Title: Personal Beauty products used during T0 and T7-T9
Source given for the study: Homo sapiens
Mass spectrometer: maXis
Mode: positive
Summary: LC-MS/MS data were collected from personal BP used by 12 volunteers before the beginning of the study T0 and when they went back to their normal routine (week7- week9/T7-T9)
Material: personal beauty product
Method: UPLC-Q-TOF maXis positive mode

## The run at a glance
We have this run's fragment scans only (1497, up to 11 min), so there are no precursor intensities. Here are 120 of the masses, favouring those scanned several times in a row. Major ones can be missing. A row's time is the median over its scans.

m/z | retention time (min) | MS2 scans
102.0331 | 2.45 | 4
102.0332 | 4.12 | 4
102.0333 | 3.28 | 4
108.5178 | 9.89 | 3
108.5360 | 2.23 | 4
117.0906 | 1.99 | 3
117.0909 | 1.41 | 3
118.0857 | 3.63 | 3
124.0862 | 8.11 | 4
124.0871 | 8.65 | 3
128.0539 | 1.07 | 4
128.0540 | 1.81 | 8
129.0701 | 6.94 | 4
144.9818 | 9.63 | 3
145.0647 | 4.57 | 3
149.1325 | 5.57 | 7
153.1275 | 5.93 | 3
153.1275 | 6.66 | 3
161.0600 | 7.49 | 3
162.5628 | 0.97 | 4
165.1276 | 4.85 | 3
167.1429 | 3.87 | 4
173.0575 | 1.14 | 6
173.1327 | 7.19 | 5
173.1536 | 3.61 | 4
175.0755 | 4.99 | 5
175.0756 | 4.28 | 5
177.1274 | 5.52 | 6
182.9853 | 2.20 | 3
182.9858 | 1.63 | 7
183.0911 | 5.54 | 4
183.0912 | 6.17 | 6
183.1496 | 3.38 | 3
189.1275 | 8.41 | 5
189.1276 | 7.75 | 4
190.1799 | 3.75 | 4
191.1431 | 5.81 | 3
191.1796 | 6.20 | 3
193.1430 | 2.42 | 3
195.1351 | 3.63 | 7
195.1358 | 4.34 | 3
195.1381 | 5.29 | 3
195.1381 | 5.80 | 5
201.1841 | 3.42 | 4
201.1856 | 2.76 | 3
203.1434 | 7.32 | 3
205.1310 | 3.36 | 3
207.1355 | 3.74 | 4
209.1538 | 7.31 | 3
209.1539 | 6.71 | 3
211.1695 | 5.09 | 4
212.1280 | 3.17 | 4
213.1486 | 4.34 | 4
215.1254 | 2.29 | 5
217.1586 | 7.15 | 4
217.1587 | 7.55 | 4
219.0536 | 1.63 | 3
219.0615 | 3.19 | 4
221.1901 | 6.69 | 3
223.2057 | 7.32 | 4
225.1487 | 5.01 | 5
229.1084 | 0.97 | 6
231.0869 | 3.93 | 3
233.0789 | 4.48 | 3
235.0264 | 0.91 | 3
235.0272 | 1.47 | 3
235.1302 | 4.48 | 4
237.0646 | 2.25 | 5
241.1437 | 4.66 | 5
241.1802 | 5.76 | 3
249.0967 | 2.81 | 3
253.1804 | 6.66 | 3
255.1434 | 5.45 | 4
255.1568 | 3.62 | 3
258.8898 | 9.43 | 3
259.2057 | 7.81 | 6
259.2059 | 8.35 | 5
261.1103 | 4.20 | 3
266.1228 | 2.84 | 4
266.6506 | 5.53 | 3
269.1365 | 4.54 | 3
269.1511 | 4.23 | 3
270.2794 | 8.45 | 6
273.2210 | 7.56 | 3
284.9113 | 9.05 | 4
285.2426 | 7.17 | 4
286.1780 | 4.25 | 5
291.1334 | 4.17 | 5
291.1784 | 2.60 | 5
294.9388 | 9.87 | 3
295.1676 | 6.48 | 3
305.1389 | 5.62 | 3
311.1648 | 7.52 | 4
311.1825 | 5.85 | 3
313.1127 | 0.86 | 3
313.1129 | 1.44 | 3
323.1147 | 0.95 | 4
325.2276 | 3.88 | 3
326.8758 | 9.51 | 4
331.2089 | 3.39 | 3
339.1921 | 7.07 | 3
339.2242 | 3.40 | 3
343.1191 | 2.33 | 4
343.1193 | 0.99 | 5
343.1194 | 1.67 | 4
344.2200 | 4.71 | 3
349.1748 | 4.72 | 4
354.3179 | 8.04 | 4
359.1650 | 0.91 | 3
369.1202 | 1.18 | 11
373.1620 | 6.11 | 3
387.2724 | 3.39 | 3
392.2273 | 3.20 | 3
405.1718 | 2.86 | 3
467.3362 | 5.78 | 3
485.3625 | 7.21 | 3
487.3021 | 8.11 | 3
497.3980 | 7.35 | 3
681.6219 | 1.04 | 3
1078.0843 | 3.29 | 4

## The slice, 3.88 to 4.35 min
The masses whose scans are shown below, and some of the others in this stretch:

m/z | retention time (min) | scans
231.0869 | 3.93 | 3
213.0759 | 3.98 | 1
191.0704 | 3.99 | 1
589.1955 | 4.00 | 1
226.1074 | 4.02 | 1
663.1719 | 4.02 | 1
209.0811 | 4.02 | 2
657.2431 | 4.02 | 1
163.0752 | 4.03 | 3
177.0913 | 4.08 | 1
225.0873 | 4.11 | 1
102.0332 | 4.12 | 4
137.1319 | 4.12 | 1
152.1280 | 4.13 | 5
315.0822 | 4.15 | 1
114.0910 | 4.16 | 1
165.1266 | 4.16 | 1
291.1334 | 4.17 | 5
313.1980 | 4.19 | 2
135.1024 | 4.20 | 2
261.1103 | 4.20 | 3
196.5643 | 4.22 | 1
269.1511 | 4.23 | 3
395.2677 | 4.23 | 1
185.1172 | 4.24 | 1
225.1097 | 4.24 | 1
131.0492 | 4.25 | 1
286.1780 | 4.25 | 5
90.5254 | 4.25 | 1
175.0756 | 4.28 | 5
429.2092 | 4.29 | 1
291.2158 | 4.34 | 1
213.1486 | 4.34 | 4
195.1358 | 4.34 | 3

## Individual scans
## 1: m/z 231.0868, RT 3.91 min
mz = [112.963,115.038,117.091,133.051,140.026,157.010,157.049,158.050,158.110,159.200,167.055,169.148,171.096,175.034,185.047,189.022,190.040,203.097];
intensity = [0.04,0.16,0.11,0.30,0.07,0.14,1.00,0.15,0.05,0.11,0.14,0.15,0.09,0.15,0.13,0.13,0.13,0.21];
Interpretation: Tentative composition C10H15O6+. Another ion of the same compound would help confirm this.
Fragment ions:
115.038 C5H7O3+ (loss of C5H8O3)
117.091 C6H13O2+ (loss of C4H2O4)
133.051 C5H9O4+ (loss of C5H6O2)
157.049 C7H9O4+ (loss of C3H6O2)
167.055 C5H11O6+ (loss of C5H4)

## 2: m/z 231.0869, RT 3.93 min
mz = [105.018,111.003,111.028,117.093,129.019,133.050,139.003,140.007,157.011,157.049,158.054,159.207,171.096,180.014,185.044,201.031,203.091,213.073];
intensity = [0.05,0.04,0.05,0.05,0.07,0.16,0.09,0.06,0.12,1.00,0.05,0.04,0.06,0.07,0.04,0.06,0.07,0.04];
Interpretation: Tentative composition C10H15O6+. Another ion of the same compound would help confirm this.
Fragment ions:
105.018 C3H5O4+ (loss of C7H10O2)
111.028 C2H7O5+ (loss of C8H8O)
129.019 C5H5O4+ (loss of C5H10O2)
133.050 C5H9O4+ (loss of C5H6O2)
157.049 C7H9O4+ (loss of C3H6O2)
185.044 C8H9O5+ (loss of C2H6O)
203.091 C9H15O5+ (loss of CO)

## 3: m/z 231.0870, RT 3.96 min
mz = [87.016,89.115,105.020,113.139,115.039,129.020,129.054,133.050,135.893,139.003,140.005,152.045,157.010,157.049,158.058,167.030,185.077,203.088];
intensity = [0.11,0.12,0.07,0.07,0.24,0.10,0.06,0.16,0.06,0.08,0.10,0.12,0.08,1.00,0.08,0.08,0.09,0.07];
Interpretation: Tentative composition C10H15O6+. Another ion of the same compound would help confirm this.
Fragment ions:
115.039 C5H7O3+ (loss of C5H8O3)
129.020 C5H5O4+ (loss of C5H10O2)
129.054 C6H9O3+ (loss of C4H6O3)
133.050 C5H9O4+ (loss of C5H6O2)
157.049 C7H9O4+ (loss of C3H6O2)

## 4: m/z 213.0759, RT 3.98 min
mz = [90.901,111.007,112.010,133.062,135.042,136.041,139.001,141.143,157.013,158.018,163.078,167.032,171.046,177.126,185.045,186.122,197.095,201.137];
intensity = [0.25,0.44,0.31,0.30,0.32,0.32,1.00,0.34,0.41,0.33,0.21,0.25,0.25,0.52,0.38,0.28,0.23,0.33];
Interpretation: Tentative composition C10H13O5+. Some main peaks are unassigned, so the spectrum may be mixed.

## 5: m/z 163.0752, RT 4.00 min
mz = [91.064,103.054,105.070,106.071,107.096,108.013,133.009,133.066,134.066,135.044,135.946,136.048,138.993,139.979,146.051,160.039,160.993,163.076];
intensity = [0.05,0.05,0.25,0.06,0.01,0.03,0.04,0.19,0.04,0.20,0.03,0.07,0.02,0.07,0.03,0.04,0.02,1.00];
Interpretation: Tentative composition C10H11O2+. Possibly formed in the source.
Fragment ions:
103.054 C8H7+ (loss of C2H4O2)
105.070 C8H9+ (loss of C2H2O2)
133.066 C9H9O+ (loss of CH2O)
135.044 C8H7O2+ (loss of C2H4)
163.076 C10H11O2+ (precursor)

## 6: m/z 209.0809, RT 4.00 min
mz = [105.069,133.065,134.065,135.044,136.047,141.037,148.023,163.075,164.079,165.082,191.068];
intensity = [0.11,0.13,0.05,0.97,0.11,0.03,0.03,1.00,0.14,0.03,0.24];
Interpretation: Likely formula C11H12O4 ([M+H]+, ion C11H13O4+).
Fragment ions:
105.069 C8H9+ (loss of C3H4O4)
133.065 C9H9O+ (loss of C2H4O3)
135.044 C8H7O2+ (loss of C3H6O2)
163.075 C10H11O2+ (loss of CH2O2)
191.068 C11H11O3+ (loss of H2O)

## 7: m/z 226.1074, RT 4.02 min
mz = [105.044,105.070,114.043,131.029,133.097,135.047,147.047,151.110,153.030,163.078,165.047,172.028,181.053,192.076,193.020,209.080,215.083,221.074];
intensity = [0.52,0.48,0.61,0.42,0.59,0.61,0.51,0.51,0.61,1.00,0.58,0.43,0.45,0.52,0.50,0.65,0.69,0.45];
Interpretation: Elutes with scan 6, and together they fit one molecule, C11H12O4, as [M+H]+ there and [M+NH4]+ here. The ion is then C11H16NO4+.

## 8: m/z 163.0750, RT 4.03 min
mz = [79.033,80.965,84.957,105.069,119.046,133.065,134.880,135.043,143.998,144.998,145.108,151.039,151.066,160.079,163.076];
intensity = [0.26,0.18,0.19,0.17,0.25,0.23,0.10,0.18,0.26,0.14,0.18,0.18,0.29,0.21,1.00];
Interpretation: The ion is C10H11O2+. This scan alone may not settle the call. Some main peaks are unassigned, so the spectrum may be mixed.

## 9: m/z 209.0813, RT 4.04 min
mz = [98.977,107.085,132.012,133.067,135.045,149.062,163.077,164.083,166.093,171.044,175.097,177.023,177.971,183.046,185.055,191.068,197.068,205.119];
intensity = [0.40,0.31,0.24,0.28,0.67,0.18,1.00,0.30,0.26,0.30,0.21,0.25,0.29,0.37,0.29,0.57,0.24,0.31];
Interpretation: The ion is C11H13O4+.

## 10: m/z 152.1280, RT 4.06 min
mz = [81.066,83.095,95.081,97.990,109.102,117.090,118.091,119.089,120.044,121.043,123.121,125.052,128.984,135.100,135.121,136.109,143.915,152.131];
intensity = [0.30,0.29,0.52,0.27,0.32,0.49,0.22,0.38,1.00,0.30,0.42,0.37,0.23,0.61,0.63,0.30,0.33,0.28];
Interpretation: Tentative composition C6H18NO3+. This scan alone may not settle the call. Some main peaks are unassigned, so the spectrum may be mixed.

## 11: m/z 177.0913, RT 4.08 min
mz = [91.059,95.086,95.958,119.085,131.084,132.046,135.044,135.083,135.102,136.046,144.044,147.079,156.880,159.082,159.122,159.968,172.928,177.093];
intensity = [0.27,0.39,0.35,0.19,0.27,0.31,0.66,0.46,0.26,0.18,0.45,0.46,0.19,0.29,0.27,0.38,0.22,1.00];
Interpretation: Precursor loses CH2O to 147.079, C3H6 to 135.044. Low-mass fragments fit 95.086 C7H11+. Formula: undetermined. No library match.

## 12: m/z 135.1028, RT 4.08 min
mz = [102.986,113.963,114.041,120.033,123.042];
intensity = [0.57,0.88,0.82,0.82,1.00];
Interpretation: Tentative composition C6H15O3+. This scan alone may not settle the call.

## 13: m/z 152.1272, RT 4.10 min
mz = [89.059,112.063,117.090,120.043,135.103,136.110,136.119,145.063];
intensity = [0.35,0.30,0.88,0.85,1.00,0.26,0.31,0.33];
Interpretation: Tentative composition C6H18NO3+. This scan alone may not settle the call.
Structure candidates for C6H14O3 [M+NH4]+, most likely first:
1,1'-oxydi-2-propanol, CC(O)COCC(C)O: 11%
poly(propylene glycol) macromolecule, CC(O)COC(C)CO: 8%
3-(3-hydroxypropoxy)propan-1-ol, OCCCOCCCO: 5%
none of these: 76%
Fragment ions:
89.059 C4H9O2+
117.090 C6H13O2+ (loss of H2O + NH3)
135.103 C6H15O3+ (loss of NH3)

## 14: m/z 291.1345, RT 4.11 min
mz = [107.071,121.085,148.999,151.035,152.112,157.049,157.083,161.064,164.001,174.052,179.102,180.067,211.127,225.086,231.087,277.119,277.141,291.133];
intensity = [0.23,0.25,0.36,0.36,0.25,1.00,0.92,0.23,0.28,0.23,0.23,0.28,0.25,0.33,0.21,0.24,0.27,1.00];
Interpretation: Tentative composition C15H19N2O4+.

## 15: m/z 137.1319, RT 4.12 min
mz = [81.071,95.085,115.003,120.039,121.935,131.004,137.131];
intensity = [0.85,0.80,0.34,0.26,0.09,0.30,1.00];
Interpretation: The ion is C10H17+.
Fragment ions:
81.071 C6H9+ (loss of C4H8)
95.085 C7H11+ (loss of C3H6)
137.131 C10H17+ (precursor)

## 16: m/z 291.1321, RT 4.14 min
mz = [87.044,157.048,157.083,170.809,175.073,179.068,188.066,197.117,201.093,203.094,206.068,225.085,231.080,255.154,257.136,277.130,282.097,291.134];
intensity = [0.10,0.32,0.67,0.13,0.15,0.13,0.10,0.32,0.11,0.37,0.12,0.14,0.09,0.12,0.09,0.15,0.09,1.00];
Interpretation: Precursor loses HCl to 255.154. Low-mass fragments fit 87.044 C4H7O2+. Formula: undetermined. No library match.

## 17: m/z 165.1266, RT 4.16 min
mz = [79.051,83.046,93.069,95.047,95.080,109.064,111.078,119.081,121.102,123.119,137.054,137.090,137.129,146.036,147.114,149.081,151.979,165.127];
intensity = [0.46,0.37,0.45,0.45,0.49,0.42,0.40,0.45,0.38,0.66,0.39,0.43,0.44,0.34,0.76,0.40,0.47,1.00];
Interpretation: Likely formula C11H16O ([M+H]+, ion C11H17O+). Some main peaks are unassigned, so the spectrum may be mixed.

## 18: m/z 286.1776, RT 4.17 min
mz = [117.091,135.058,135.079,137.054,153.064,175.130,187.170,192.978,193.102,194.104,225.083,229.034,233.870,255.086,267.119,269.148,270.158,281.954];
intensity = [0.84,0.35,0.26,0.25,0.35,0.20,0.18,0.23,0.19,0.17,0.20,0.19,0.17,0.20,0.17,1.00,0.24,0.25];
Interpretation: Candidate ion formulas, none certain: C13H24N3O4+ 0.78. If right, neutral C13H23N3O4, [M+H]+. If C13H24N3O4+: fragment formulas: 269.148 C13H21N2O4+, 187.170 C11H23O2+, 153.064 C7H9N2O2+, 137.054 C3H9N2O4+, 117.091 C6H13O2+. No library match.

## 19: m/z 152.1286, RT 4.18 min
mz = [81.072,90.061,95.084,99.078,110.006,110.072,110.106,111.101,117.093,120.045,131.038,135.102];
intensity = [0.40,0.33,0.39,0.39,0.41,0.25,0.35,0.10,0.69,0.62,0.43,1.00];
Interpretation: Tentative composition C6H18NO3+. This scan alone may not settle the call. Some main peaks are unassigned, so the spectrum may be mixed.

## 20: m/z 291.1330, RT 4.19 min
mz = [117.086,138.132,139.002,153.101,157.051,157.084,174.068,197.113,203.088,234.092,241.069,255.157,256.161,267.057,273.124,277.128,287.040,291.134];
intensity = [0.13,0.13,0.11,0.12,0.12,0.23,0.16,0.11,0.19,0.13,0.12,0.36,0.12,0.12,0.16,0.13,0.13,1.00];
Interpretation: Precursor loses HCl to 255.157. Formula: undetermined. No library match.

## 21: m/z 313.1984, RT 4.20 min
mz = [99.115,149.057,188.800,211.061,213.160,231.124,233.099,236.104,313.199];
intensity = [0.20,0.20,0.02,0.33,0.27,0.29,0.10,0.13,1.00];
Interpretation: Tentative composition C15H30NaO5+. Another ion of the same compound would help confirm this.

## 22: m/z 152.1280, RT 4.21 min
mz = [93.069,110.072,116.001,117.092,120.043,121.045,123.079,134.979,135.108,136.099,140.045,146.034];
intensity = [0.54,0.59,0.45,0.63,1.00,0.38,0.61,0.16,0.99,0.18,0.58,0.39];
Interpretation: Tentative composition C6H18NO3+. This scan alone may not settle the call. Some main peaks are unassigned, so the spectrum may be mixed.

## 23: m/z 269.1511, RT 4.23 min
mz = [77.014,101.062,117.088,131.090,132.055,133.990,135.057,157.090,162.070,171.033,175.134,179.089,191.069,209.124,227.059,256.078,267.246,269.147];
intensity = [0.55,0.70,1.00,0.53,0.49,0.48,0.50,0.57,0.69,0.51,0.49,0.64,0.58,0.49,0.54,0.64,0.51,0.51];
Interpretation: Formula: undetermined. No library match.

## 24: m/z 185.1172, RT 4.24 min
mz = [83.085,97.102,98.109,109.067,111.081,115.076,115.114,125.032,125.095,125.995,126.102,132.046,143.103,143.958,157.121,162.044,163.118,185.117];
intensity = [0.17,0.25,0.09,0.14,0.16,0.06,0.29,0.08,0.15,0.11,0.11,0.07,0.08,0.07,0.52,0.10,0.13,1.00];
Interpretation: Likely formula C10H16O3 ([M+H]+, ion C10H17O3+).
Structure candidates for C10H16O3 [M+H]+, most likely first:
1-Acetylcyclohexyl acetate, CC(=O)OC1(C(C)=O)CCCCC1: 11%
COC(=O)C1CC(=O)C(C)C1(C)C: 6%
methyl 2-acetyl-4-methylidenehexanoate, C=C(CC)CC(C(C)=O)C(=O)OC: 3%
none of these: 80%
Fragment ions:
83.085 C6H11+ (loss of C4H6O3)
97.102 C7H13+ (loss of C3H4O3)
111.081 C7H11O+ (loss of C3H6O2)
115.076 C6H11O2+ (loss of C4H6O)
125.095 C8H13O+ (loss of C2H4O2)
157.121 C9H17O2+ (loss of CO)
185.117 C10H17O3+ (precursor)

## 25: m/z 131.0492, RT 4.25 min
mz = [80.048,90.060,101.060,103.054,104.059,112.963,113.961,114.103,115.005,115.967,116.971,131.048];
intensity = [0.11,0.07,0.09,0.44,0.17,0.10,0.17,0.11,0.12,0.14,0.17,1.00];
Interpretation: Tentative composition C9H7O+.

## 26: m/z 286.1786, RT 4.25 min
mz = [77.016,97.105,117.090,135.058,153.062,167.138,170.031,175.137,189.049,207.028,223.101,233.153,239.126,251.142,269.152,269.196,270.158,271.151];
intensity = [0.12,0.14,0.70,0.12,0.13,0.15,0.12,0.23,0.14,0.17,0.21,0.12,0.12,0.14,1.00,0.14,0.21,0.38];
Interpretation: Precursor loses NH3 to 269.152, H2O + NH3 to 251.142. Formula: undetermined. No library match.

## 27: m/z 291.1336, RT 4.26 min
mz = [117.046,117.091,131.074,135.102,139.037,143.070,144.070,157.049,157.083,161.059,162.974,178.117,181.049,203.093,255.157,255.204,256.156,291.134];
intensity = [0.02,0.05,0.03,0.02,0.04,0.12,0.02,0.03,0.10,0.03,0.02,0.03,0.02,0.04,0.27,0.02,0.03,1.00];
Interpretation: Precursor loses HCl to 255.157. Low-mass fragments fit 135.102 C6H15O3+. Formula: undetermined. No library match.

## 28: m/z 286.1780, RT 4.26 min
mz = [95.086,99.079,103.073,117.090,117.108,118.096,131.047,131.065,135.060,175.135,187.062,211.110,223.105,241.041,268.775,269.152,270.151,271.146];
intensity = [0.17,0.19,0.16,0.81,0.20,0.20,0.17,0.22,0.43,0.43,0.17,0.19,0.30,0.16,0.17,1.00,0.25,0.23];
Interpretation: Precursor loses NH3 to 269.152. Low-mass fragments fit 95.086 C7H11+. Formula: undetermined. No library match.

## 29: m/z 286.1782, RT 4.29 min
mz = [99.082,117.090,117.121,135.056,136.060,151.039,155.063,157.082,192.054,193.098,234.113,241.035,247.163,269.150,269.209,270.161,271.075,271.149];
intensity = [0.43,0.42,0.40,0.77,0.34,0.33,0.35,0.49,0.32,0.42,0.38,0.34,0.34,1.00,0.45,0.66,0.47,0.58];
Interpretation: Precursor loses NH3 to 269.150. Low-mass fragments fit 99.082 C6H11O+. Formula: undetermined. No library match.

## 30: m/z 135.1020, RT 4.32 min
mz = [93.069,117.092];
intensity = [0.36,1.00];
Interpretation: Tentative composition C6H15O3+. Another ion of the same compound would help confirm this.
Fragment ions:
117.092 C6H13O2+ (loss of H2O)

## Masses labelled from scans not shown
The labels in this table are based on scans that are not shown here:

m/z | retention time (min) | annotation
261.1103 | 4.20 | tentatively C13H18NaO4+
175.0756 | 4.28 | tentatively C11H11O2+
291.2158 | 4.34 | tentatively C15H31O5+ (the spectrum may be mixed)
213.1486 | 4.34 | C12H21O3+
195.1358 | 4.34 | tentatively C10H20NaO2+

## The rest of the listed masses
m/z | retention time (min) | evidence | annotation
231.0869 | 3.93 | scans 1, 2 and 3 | tentatively C10H15O6+
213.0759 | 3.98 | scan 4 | tentatively C10H13O5+ (the spectrum may be mixed)
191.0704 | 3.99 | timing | probably [M+H-H2O]+ of the molecule that gives 209.0811 (C11H12O4)
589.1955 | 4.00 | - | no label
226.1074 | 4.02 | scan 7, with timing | probably [M+NH4]+ of the molecule that gives 209.0811 (C11H12O4)
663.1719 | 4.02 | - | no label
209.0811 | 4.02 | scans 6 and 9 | probably C11H12O4 [M+H]+
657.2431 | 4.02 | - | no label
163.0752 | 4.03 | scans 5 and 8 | tentatively C10H11O2+
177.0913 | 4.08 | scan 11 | no label
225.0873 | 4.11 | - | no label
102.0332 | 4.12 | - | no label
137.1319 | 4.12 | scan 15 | C10H17+
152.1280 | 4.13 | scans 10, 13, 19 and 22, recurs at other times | tentatively C6H18NO3+ (the spectrum may be mixed) (perhaps background, or a peak's tail)
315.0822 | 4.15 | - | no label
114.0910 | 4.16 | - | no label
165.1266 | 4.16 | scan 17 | probably C11H16O [M+H]+ (the spectrum may be mixed)
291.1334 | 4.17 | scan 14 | tentatively C15H19N2O4+
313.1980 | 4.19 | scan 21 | tentatively C15H30NaO5+
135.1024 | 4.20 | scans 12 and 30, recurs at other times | tentatively C6H15O3+ (perhaps background, or a peak's tail)
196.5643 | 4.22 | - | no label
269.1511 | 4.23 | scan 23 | no label
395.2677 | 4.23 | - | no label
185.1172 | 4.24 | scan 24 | probably C10H16O3 [M+H]+
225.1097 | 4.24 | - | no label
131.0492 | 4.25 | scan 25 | tentatively C9H7O+
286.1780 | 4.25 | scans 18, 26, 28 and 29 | no label
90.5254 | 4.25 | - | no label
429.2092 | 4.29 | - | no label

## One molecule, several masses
- At 4.02 min, 3 masses probably come from one molecule, C11H12O4: 209.0811 [M+H]+, 226.1074 [M+NH4]+ and 191.0704 [M+H-H2O]+.